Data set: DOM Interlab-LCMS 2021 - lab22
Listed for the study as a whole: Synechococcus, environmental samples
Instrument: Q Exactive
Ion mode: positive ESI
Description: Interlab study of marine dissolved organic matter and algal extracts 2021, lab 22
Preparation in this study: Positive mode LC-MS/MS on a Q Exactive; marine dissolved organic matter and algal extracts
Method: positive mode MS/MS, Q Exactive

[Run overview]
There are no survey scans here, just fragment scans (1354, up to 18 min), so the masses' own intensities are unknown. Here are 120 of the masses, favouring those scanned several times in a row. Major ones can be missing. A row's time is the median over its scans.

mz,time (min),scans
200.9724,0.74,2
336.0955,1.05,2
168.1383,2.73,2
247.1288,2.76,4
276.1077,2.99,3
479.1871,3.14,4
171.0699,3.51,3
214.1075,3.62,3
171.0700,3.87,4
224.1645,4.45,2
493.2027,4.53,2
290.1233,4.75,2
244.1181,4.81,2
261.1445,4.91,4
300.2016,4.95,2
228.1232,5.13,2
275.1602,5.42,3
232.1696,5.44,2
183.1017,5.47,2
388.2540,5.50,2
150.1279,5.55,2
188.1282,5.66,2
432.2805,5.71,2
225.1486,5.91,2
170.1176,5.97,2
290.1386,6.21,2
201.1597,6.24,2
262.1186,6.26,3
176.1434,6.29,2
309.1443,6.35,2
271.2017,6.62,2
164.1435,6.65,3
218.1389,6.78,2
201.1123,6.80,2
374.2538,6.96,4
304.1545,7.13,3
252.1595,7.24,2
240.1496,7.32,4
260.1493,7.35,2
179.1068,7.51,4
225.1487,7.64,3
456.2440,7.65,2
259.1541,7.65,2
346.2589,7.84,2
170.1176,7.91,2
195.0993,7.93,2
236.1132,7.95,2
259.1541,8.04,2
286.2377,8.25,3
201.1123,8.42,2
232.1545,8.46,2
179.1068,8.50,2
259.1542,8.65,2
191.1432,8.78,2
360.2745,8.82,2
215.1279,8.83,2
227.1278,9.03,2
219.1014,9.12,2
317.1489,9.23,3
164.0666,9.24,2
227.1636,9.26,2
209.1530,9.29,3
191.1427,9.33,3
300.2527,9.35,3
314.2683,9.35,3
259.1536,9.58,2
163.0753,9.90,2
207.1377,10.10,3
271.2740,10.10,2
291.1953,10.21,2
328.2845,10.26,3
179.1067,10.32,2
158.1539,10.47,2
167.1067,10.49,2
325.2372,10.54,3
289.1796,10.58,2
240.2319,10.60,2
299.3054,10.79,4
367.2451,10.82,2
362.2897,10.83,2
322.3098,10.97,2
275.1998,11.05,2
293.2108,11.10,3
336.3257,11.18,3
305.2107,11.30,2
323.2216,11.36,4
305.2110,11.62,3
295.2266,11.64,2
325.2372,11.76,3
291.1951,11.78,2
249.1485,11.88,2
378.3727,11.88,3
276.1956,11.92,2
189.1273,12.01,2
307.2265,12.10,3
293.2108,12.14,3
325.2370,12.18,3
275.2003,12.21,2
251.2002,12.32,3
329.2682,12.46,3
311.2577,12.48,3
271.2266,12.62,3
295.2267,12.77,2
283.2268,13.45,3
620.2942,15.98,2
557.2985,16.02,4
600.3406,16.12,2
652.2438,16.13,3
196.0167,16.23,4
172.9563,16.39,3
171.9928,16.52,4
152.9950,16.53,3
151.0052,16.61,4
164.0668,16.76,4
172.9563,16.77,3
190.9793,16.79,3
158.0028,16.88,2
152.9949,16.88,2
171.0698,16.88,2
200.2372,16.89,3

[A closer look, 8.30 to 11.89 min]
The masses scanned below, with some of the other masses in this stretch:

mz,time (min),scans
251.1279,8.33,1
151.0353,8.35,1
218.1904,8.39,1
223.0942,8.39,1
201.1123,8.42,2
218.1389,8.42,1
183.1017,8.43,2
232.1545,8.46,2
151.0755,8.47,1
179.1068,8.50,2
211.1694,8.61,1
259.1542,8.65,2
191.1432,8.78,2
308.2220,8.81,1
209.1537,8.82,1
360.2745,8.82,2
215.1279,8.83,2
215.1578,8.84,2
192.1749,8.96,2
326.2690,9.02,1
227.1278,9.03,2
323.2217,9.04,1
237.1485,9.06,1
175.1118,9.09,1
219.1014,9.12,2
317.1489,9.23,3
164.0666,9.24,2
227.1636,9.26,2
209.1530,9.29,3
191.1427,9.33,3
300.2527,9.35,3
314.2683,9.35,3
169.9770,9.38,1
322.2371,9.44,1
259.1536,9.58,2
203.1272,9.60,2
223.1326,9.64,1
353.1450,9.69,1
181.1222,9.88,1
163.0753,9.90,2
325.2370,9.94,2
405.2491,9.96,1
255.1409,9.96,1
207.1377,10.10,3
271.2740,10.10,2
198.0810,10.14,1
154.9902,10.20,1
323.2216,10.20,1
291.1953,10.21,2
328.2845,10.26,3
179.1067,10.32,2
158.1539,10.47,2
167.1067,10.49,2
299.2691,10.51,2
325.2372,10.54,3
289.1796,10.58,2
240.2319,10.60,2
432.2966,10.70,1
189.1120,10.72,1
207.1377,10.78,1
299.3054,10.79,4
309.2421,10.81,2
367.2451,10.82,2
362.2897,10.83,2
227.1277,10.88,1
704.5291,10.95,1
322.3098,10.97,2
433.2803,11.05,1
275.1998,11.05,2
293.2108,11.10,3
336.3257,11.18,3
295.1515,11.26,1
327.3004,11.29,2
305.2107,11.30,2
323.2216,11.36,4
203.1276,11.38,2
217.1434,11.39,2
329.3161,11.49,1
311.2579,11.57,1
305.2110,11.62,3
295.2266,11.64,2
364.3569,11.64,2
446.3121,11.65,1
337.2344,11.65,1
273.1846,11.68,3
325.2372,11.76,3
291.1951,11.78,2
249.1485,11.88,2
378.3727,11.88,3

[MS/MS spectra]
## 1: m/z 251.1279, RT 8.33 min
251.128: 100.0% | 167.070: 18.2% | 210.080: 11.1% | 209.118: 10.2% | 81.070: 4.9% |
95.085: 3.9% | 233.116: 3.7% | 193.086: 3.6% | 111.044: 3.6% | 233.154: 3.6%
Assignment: The ion is C14H19O4+.
Peak formulas, by exact mass:
- m/z 81.070 C6H9+ (loss of C8H10O4)
- m/z 95.085 C7H11+ (loss of C7H8O4)
- m/z 111.044 C6H7O2+ (loss of C8H12O2)
- m/z 167.070 C9H11O3+ (loss of C5H8O)
- m/z 193.086 C11H13O3+ (loss of C3H6O)
- m/z 209.118 C12H17O3+ (loss of C2H2O)
- m/z 233.116 C14H17O3+ (loss of H2O)
- m/z 251.128 C14H19O4+ (precursor)

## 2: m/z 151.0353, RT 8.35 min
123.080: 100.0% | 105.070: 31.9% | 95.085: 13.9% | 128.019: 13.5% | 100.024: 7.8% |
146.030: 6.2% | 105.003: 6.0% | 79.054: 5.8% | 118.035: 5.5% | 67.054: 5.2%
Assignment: Fragments with one fitting formula: 79.054 C6H7+, 67.054 C5H7+.

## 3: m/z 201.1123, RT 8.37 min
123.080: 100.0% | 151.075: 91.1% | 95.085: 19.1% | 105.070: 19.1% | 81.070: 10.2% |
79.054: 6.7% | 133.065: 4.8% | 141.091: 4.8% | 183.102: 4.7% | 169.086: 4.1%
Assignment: The ion is C10H17O4+.
Peak formulas, by exact mass:
- m/z 79.054 C6H7+ (loss of C4H10O4)
- m/z 81.070 C6H9+ (loss of C4H8O4)
- m/z 95.085 C7H11+ (loss of C3H6O4)
- m/z 105.070 C8H9+
- m/z 123.080 C8H11O+ (loss of C2H6O3)
- m/z 133.065 C9H9O+
- m/z 141.091 C8H13O2+ (loss of C2H4O2)
- m/z 151.075 C9H11O2+
- m/z 169.086 C9H13O3+ (loss of CH4O)
- m/z 183.102 C10H15O3+ (loss of H2O)

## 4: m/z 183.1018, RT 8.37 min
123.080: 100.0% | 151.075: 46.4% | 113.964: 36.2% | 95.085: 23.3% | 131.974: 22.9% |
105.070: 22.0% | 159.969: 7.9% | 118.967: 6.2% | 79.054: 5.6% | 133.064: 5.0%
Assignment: The ion is C10H15O3+.
Peak formulas, by exact mass:
- m/z 79.054 C6H7+ (loss of C4H8O3)
- m/z 95.085 C7H11+ (loss of C3H4O3)
- m/z 105.070 C8H9+ (loss of C2H6O3)
- m/z 123.080 C8H11O+ (loss of C2H4O2)
- m/z 133.064 C9H9O+
- m/z 151.075 C9H11O2+ (loss of CH4O)

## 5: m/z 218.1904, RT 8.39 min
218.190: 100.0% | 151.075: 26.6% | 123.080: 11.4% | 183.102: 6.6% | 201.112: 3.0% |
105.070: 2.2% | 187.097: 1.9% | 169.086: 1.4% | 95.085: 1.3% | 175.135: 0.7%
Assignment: Fragments with one fitting formula: 105.070 C8H9+, 95.085 C7H11+.

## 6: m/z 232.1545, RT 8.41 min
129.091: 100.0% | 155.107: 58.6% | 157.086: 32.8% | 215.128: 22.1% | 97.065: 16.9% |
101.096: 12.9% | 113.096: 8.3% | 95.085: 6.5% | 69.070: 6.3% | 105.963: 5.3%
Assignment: The ion is C11H22NO4+.
Peak formulas, by exact mass:
- m/z 69.070 C5H9+ (loss of C6H13NO4)
- m/z 95.085 C7H11+ (loss of C4H11NO4)
- m/z 97.065 C6H9O+ (loss of C5H13NO3)
- m/z 101.096 C6H13O+ (loss of C5H9NO3)
- m/z 113.096 C7H13O+ (loss of C4H9NO3)
- m/z 129.091 C7H13O2+ (loss of C4H9NO2)
- m/z 155.107 C9H15O2+ (loss of C2H7NO2)
- m/z 157.086 C8H13O3+ (loss of C3H9NO)
- m/z 215.128 C11H19O4+ (loss of NH3)

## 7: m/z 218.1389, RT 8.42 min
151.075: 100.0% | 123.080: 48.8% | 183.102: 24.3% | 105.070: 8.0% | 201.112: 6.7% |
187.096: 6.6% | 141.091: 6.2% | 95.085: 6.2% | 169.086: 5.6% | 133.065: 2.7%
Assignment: The ion is C10H20NO4+.
Peak formulas, by exact mass:
- m/z 95.085 C7H11+ (loss of C3H9NO4)
- m/z 105.070 C8H9+
- m/z 123.080 C8H11O+
- m/z 141.091 C8H13O2+ (loss of C2H7NO2)
- m/z 151.075 C9H11O2+
- m/z 169.086 C9H13O3+
- m/z 183.102 C10H15O3+ (loss of H2O + NH3)
- m/z 187.096 C9H15O4+ (loss of CH5N)
- m/z 201.112 C10H17O4+ (loss of NH3)

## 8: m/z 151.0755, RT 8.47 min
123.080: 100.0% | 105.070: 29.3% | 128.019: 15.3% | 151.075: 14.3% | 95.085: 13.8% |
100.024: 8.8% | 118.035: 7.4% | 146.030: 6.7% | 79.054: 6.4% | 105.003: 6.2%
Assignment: The ion is C9H11O2+.
Peak formulas, by exact mass:
- m/z 79.054 C6H7+ (loss of C3H4O2)
- m/z 95.085 C7H11+ (loss of C2O2)
- m/z 105.070 C8H9+ (loss of CH2O2)
- m/z 123.080 C8H11O+ (loss of CO)
- m/z 151.075 C9H11O2+ (precursor)

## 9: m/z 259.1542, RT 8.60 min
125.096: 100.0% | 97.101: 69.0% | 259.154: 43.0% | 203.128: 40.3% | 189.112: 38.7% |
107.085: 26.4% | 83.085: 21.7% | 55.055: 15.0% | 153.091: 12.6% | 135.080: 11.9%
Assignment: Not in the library, but it fragments like Diethyl 2-methyl-3-oxosuccinate (CCOC(=O)C(=O)C(C)C(=O)OCC) offset by +56.0626 = +C4H8. Likely C13H22O5, observed as [M+H]+. The scaffold is a hypothesis.
Peak formulas, by exact mass:
- m/z 55.055 C4H7+
- m/z 83.085 C6H11+ (loss of C7H12O5)
- m/z 97.101 C7H13+ (loss of C6H10O5)
- m/z 107.085 C8H11+ (loss of C5H12O5)
- m/z 125.096 C8H13O+ (loss of C5H10O4)
- m/z 135.080 C9H11O+
- m/z 153.091 C9H13O2+ (loss of C4H10O3)
- m/z 203.128 C10H19O4+ (loss of C3H4O)
- m/z 259.154 C13H23O5+ (precursor)

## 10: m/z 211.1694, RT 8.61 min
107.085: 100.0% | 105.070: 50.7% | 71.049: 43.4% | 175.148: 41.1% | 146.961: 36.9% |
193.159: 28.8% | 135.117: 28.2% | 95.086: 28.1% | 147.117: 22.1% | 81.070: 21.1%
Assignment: The ion is C13H23O2+.
Peak formulas, by exact mass:
- m/z 71.049 C4H7O+ (loss of C9H16O)
- m/z 81.070 C6H9+ (loss of C7H14O2)
- m/z 95.086 C7H11+ (loss of C6H12O2)
- m/z 105.070 C8H9+
- m/z 107.085 C8H11+ (loss of C5H12O2)
- m/z 135.117 C10H15+ (loss of C3H8O2)
- m/z 147.117 C11H15+
- m/z 175.148 C13H19+ (loss of 2 H2O)
- m/z 193.159 C13H21O+ (loss of H2O)

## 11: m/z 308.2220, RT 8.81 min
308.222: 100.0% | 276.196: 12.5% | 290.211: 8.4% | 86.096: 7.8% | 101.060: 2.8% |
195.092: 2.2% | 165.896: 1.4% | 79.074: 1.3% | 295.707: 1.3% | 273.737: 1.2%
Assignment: The ion is C18H30NO3+.
Peak formulas, by exact mass:
- m/z 86.096 C5H12N+
- m/z 101.060 C5H9O2+
- m/z 276.196 C17H26NO2+ (loss of CH4O)
- m/z 290.211 C18H28NO2+ (loss of H2O)
- m/z 308.222 C18H30NO3+ (precursor)

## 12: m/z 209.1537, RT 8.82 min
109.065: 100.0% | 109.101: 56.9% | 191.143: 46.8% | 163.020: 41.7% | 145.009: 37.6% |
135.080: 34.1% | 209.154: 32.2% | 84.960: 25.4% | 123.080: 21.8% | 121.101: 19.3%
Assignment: The ion is C13H21O2+.
Peak formulas, by exact mass:
- m/z 109.065 C7H9O+ (loss of C6H12O)
- m/z 109.101 C8H13+ (loss of C5H8O2)
- m/z 121.101 C9H13+ (loss of C4H8O2)
- m/z 123.080 C8H11O+ (loss of C5H10O)
- m/z 135.080 C9H11O+ (loss of C4H10O)
- m/z 191.143 C13H19O+ (loss of H2O)
- m/z 209.154 C13H21O2+ (precursor)

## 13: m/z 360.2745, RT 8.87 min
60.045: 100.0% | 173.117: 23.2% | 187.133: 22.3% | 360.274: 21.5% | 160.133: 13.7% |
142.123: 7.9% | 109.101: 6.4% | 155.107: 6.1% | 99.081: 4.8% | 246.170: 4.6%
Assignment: Ion C19H38NO5+, likely [M+H]+ of C19H37NO5; structure open.
Peak formulas, by exact mass:
- m/z 60.045 C2H6NO+
- m/z 99.081 C6H11O+
- m/z 109.101 C8H13+
- m/z 142.123 C8H16NO+
- m/z 155.107 C9H15O2+
- m/z 160.133 C8H18NO2+
- m/z 173.117 C9H17O3+ (loss of C10H21NO2)
- m/z 187.133 C10H19O3+ (loss of C9H19NO2)
- m/z 246.170 C12H24NO4+ (loss of C7H14O)
- m/z 360.274 C19H38NO5+ (precursor)

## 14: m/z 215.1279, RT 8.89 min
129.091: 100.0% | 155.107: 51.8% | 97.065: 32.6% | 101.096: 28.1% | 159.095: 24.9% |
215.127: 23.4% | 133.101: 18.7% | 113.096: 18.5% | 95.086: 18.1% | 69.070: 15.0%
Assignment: The ion is C11H19O4+.
Peak formulas, by exact mass:
- m/z 69.070 C5H9+ (loss of C6H10O4)
- m/z 95.086 C7H11+ (loss of C4H8O4)
- m/z 97.065 C6H9O+ (loss of C5H10O3)
- m/z 101.096 C6H13O+ (loss of C5H6O3)
- m/z 113.096 C7H13O+ (loss of C4H6O3)
- m/z 129.091 C7H13O2+ (loss of C4H6O2)
- m/z 133.101 C10H13+
- m/z 155.107 C9H15O2+ (loss of C2H4O2)
- m/z 215.127 C11H19O4+ (precursor)

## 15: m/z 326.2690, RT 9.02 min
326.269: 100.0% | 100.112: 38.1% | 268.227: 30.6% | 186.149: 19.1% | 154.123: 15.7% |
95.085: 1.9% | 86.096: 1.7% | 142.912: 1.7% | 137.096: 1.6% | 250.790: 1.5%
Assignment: The ion is C19H36NO3+.
Peak formulas, by exact mass:
- m/z 86.096 C5H12N+
- m/z 95.085 C7H11+
- m/z 100.112 C6H14N+
- m/z 137.096 C9H13O+ (loss of C10H23NO2)
- m/z 154.123 C9H16NO+ (loss of C10H20O2)
- m/z 186.149 C10H20NO2+ (loss of C9H16O)
- m/z 268.227 C16H30NO2+ (loss of C3H6O)
- m/z 326.269 C19H36NO3+ (precursor)

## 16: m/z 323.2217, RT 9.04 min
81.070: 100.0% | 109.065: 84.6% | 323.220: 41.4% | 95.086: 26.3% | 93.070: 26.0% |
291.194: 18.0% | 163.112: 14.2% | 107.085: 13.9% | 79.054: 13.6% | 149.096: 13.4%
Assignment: The ion is C19H31O4+.
Peak formulas, by exact mass:
- m/z 79.054 C6H7+
- m/z 81.070 C6H9+
- m/z 93.070 C7H9+
- m/z 95.086 C7H11+
- m/z 107.085 C8H11+
- m/z 109.065 C7H9O+
- m/z 149.096 C10H13O+ (loss of C9H18O3)
- m/z 163.112 C11H15O+ (loss of C8H16O3)
- m/z 323.220 C19H31O4+ (precursor)

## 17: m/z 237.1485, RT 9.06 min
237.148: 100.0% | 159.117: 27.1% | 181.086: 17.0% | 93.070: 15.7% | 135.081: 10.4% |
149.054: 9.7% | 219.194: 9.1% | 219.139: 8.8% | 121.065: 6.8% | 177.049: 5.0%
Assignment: The ion is C14H21O3+.
Peak formulas, by exact mass:
- m/z 93.070 C7H9+ (loss of C7H12O3)
- m/z 121.065 C8H9O+ (loss of C6H12O2)
- m/z 135.081 C9H11O+ (loss of C5H10O2)
- m/z 159.117 C12H15+ (loss of C2H6O3)
- m/z 181.086 C10H13O3+ (loss of C4H8)
- m/z 219.139 C14H19O2+ (loss of H2O)
- m/z 237.148 C14H21O3+ (precursor)

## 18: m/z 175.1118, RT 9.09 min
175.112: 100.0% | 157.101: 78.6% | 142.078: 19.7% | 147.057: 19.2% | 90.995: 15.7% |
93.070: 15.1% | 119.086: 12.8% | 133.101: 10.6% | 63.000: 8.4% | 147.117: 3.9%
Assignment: The ion is C12H15O+.
Peak formulas, by exact mass:
- m/z 93.070 C7H9+ (loss of C5H6O)
- m/z 119.086 C9H11+ (loss of C3H4O)
- m/z 133.101 C10H13+ (loss of C2H2O)
- m/z 142.078 C11H10+•
- m/z 147.117 C11H15+ (loss of CO)
- m/z 157.101 C12H13+ (loss of H2O)
- m/z 175.112 C12H15O+ (precursor)

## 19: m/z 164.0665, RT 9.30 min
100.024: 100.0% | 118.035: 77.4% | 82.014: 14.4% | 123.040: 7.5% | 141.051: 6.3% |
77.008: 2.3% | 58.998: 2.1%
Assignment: Reads as magnesium adduct ion (MgC6H10N3O+).

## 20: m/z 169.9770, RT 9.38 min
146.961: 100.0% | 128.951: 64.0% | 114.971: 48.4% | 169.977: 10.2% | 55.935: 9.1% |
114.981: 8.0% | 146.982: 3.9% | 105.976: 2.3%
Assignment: Reads as inorganic or metal-containing ion.

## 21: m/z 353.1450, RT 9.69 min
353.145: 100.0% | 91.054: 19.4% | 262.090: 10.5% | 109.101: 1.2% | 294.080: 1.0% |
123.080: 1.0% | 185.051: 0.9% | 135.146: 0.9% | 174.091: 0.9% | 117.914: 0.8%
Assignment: The ion is C25H22P+.

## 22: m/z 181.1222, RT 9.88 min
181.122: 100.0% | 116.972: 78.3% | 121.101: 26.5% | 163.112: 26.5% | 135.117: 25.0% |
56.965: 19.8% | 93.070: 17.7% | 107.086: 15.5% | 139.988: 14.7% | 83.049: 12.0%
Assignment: The ion is C11H17O2+.
Peak formulas, by exact mass:
- m/z 83.049 C5H7O+ (loss of C6H10O)
- m/z 93.070 C7H9+ (loss of C4H8O2)
- m/z 107.086 C8H11+ (loss of C3H6O2)
- m/z 121.101 C9H13+ (loss of C2H4O2)
- m/z 135.117 C10H15+ (loss of CH2O2)
- m/z 163.112 C11H15O+ (loss of H2O)
- m/z 181.122 C11H17O2+ (precursor)

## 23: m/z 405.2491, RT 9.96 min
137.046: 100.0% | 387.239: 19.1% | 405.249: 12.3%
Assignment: Ion C21H33N4O4+, likely [M+H]+ of C21H32N4O4; structure open.
Peak formulas, by exact mass:
- m/z 137.046 C5H5N4O+
- m/z 387.239 C21H31N4O3+ (loss of H2O)
- m/z 405.249 C21H33N4O4+ (precursor)
Possible structures for C21H32N4O4 [M+H]+ (probability):
- O=C(O)CCCCCCCCCCCCCCC(=O)n1cnc2c(=O)[nH]cnc21 (in silico) (7%)
- CCCCCCC(C(=O)CCCCCCCC(=O)O)n1cnc2c(=O)[nH]cnc21 (in silico) (3%)
- something else (90%)

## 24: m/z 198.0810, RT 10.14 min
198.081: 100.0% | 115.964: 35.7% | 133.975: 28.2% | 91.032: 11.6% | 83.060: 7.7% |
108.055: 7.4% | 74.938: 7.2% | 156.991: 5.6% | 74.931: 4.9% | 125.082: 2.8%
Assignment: Fragments with one fitting formula: 125.082 C5H9N4+, 108.055 C5H6N3+, 83.060 C4H7N2+.

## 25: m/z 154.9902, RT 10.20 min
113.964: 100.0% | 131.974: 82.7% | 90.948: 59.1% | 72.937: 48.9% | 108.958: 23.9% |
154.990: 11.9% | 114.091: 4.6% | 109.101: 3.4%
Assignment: Reads as inorganic or metal-containing ion.

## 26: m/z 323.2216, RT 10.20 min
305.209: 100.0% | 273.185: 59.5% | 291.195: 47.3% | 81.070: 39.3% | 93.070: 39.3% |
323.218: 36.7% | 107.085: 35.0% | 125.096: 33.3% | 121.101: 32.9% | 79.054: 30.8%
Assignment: The ion is C19H31O4+.
Peak formulas, by exact mass:
- m/z 79.054 C6H7+
- m/z 81.070 C6H9+
- m/z 93.070 C7H9+
- m/z 107.085 C8H11+
- m/z 121.101 C9H13+
- m/z 125.096 C8H13O+ (loss of C11H18O3)
- m/z 273.185 C18H25O2+
- m/z 291.195 C18H27O3+ (loss of CH4O)
- m/z 323.218 C19H31O4+ (precursor)

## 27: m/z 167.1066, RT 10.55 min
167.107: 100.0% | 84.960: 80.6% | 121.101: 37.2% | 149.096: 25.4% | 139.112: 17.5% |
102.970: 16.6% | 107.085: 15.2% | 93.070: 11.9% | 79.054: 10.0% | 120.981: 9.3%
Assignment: The ion is C10H15O2+.
Peak formulas, by exact mass:
- m/z 79.054 C6H7+ (loss of C4H8O2)
- m/z 93.070 C7H9+ (loss of C3H6O2)
- m/z 107.085 C8H11+ (loss of C2H4O2)
- m/z 121.101 C9H13+ (loss of CH2O2)
- m/z 139.112 C9H15O+ (loss of CO)
- m/z 149.096 C10H13O+ (loss of H2O)
- m/z 167.107 C10H15O2+ (precursor)

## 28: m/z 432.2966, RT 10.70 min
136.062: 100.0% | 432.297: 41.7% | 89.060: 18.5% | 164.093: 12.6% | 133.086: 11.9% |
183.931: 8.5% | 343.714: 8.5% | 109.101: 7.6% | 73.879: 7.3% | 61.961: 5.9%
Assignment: Fragments with one fitting formula: 164.093 C7H10N5+, 136.062 C5H6N5+, 133.086 C6H13O3+, 109.101 C8H13+, 89.060 C4H9O2+. Possible markers: 136.062 (protonated adenine), 89.060 (polyethylene glycol unit).

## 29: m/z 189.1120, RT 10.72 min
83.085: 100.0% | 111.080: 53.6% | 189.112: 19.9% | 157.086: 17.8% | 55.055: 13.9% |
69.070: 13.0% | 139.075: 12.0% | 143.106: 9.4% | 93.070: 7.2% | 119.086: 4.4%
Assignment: Tentatively Suberic acid monomethyl ester, COC(=O)CCCCCCC(=O)O (C9H16O4, [M+H]+).
Peak formulas, by exact mass:
- m/z 55.055 C4H7+ (loss of C5H10O4)
- m/z 69.070 C5H9+ (loss of C4H8O4)
- m/z 83.085 C6H11+ (loss of C3H6O4)
- m/z 93.070 C7H9+
- m/z 111.080 C7H11O+ (loss of C2H6O3)
- m/z 139.075 C8H11O2+
- m/z 143.106 C8H15O2+ (loss of CH2O2)
- m/z 157.086 C8H13O3+ (loss of CH4O)
- m/z 189.112 C9H17O4+ (precursor)
Possible structures for C9H16O4 [M+H]+ (probability):
- Suberic acid monomethyl ester, COC(=O)CCCCCCC(=O)O (56%)
- Azelaic acid, O=C(O)CCCCCCCC(=O)O (10%)
- something else (34%)

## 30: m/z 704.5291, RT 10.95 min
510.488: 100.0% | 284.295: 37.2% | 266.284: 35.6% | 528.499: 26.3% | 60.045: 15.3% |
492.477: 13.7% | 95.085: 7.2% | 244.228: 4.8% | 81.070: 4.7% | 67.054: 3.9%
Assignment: Tentatively Alpha-Galactouronosylceramide II, CCCCCCCCCCCCCCCC(O)C(COC1OC(C(=O)O)C(O)C(O)C1O)NC(=O)C(O)CCCCCCCCCCCC or a related isomer (C38H73NO10, [M+H]+).
Peak formulas, by exact mass:
- m/z 60.045 C2H6NO+
- m/z 81.070 C6H9+
- m/z 95.085 C7H11+
- m/z 244.228 C14H30NO2+
- m/z 266.284 C18H36N+
- m/z 284.295 C18H38NO+
- m/z 492.477 C32H62NO2+
- m/z 510.488 C32H64NO3+ (loss of C6H10O7)
- m/z 528.499 C32H66NO4+ (loss of C6H8O6)

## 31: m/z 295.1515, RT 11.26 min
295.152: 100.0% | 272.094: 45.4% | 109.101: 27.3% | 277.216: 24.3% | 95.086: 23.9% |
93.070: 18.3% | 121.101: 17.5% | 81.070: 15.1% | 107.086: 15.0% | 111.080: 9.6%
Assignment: Ion C14H24NaO5+, likely [M+Na]+ of C14H24O5; structure open. Another ion of the same compound would help confirm this.
Peak formulas, by exact mass:
- m/z 81.070 C6H9+
- m/z 93.070 C7H9+
- m/z 95.086 C7H11+
- m/z 107.086 C8H11+ (loss of C6H13NaO5)
- m/z 109.101 C8H13+ (loss of C6H11NaO5)
- m/z 111.080 C7H11O+ (loss of C7H13NaO4)
- m/z 121.101 C9H13+ (loss of C5H11NaO5)
- m/z 295.152 C14H24NaO5+ (precursor)

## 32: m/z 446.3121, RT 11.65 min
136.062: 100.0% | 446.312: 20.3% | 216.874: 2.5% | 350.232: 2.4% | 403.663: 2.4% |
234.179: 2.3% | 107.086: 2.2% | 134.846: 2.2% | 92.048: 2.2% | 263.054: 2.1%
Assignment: Fragments with one fitting formula: 136.062 C5H6N5+. Possible markers: 136.062 (protonated adenine). Candidate ion formulas, none certain: C24H40N5O3+, score 0.09.

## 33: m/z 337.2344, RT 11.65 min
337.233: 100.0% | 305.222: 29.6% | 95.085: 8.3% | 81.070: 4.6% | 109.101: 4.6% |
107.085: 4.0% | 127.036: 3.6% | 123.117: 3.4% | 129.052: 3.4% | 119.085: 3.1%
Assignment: Tentative composition C18H34NaO4+. The call may need more than this one scan.
Peak formulas, by exact mass:
- m/z 81.070 C6H9+
- m/z 95.085 C7H11+
- m/z 107.085 C8H11+
- m/z 109.101 C8H13+
- m/z 119.085 C9H11+
- m/z 123.117 C9H15+
- m/z 127.036 C4H8NaO3+
- m/z 129.052 C4H10NaO3+
- m/z 337.233 C18H34NaO4+ (precursor)

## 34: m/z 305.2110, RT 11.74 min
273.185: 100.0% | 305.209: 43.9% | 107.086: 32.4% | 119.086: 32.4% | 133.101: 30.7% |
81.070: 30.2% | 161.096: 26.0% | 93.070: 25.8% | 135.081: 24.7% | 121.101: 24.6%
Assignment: The ion is C19H29O3+.
Peak formulas, by exact mass:
- m/z 81.070 C6H9+
- m/z 93.070 C7H9+
- m/z 107.086 C8H11+ (loss of C11H18O3)
- m/z 119.086 C9H11+ (loss of C10H18O3)
- m/z 121.101 C9H13+ (loss of C10H16O3)
- m/z 133.101 C10H13+ (loss of C9H16O3)
- m/z 135.081 C9H11O+ (loss of C10H18O2)
- m/z 161.096 C11H13O+ (loss of C8H16O2)
- m/z 273.185 C18H25O2+ (loss of CH4O)
- m/z 305.209 C19H29O3+ (precursor)
Possible structures for C19H28O3 [M+H]+ (probability):
- CCC=CC=C1C(=O)C=CC1CCCCCCCC(=O)OC (24%)
- something else (76%)

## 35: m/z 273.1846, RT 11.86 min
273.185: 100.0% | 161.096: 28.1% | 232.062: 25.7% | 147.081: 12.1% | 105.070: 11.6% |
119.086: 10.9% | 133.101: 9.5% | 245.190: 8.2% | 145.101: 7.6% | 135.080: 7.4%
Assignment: The ion is C18H25O2+.
Peak formulas, by exact mass:
- m/z 105.070 C8H9+ (loss of C10H16O2)
- m/z 119.086 C9H11+ (loss of C9H14O2)
- m/z 133.101 C10H13+ (loss of C8H12O2)
- m/z 135.080 C9H11O+ (loss of C9H14O)
- m/z 145.101 C11H13+ (loss of C7H12O2)
- m/z 147.081 C10H11O+ (loss of C8H14O)
- m/z 161.096 C11H13O+ (loss of C7H12O)
- m/z 245.190 C17H25O+ (loss of CO)
- m/z 273.185 C18H25O2+ (precursor)

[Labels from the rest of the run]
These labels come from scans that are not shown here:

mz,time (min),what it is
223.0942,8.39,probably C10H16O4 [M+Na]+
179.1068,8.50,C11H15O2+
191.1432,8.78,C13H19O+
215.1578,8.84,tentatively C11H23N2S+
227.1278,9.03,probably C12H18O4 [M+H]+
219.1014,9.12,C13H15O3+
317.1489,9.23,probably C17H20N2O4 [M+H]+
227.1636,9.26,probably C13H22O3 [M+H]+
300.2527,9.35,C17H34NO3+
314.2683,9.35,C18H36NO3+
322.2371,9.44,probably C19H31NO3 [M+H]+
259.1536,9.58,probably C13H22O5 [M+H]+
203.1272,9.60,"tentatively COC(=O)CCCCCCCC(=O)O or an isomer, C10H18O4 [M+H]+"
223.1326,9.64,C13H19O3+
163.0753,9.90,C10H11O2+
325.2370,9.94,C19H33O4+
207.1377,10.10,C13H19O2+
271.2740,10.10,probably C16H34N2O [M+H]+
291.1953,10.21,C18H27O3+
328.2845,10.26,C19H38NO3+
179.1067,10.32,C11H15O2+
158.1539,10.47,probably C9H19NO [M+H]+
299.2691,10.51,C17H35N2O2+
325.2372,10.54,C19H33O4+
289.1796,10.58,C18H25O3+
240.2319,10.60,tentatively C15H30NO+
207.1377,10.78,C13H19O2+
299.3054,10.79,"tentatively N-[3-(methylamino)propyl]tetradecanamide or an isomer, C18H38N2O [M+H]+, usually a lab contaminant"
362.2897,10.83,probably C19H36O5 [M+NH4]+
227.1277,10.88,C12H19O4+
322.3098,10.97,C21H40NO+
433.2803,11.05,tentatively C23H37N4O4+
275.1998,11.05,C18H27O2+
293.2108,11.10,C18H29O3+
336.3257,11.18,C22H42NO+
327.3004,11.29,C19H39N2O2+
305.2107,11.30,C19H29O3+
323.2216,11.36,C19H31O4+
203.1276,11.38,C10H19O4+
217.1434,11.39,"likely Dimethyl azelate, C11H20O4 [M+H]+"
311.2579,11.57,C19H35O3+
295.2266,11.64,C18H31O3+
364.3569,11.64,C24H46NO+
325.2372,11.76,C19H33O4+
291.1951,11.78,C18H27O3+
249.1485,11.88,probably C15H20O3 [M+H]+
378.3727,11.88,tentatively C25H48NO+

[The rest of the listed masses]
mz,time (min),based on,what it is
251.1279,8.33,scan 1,C14H19O4+
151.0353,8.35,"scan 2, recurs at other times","no label (perhaps background, or a peak's tail)"
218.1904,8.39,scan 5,no label
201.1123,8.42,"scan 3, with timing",probably [M+H]+ of the molecule that gives 223.0942 (C10H16O4)
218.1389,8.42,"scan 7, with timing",probably [M+NH4]+ of the molecule that gives 223.0942 (C10H16O4)
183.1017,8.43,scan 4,C10H15O3+
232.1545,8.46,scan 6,C11H22NO4+
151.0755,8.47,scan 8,C9H11O2+
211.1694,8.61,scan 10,C13H23O2+
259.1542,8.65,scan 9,probably C13H22O5 [M+H]+
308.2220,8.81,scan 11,C18H30NO3+
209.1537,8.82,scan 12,C13H21O2+
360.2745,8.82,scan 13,probably C19H37NO5 [M+H]+
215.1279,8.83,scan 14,C11H19O4+
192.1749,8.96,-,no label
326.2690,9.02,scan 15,C19H36NO3+
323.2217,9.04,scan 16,C19H31O4+
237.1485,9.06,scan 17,C14H21O3+
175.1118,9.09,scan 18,C12H15O+
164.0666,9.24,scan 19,probably a magnesium adduct ion
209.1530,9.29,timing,probably [M+H-H2O]+ of the molecule that gives 227.1636 (C13H22O3)
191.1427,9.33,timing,probably [M+H-2H2O]+ of the molecule that gives 227.1636 (C13H22O3)
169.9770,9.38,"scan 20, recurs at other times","probably an inorganic or metal-containing ion (perhaps background, or a peak's tail)"
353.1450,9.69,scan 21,probably C25H22P+
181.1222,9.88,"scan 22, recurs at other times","C11H17O2+ (perhaps background, or a peak's tail)"
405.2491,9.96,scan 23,probably C21H32N4O4 [M+H]+
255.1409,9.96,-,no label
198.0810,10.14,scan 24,no label
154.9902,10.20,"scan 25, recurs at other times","probably an inorganic or metal-containing ion (perhaps background, or a peak's tail)"
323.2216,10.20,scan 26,C19H31O4+
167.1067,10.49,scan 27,C10H15O2+
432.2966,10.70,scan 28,no label
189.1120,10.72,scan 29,"tentatively Suberic acid monomethyl ester, C9H16O4 [M+H]+"
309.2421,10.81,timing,probably [M+H-2H2O]+ of the molecule that gives 362.2897 (C19H36O5)
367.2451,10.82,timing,probably [M+Na]+ of the molecule that gives 362.2897 (C19H36O5)
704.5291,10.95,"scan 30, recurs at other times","tentatively Alpha-Galactouronosylceramide II or an isomer, C38H73NO10 [M+H]+ (perhaps background, or a peak's tail)"
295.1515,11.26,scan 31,probably C14H24O5 [M+Na]+
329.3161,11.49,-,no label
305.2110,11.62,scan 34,C19H29O3+
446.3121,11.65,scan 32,no label
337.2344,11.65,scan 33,tentatively C18H34NaO4+
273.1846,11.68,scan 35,C18H25O2+

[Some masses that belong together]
- At 8.39 min, 3 masses probably come from one molecule, C10H16O4: 223.0942 [M+Na]+, 201.1123 [M+H]+ and 218.1389 [M+NH4]+.
- At 9.26 min, 3 masses probably come from one molecule, C13H22O3: 227.1636 [M+H]+, 209.1530 [M+H-H2O]+ and 191.1427 [M+H-2H2O]+.
- At 10.83 min, 3 masses probably come from one molecule, C19H36O5: 362.2897 [M+NH4]+, 367.2451 [M+Na]+ and 309.2421 [M+H-2H2O]+.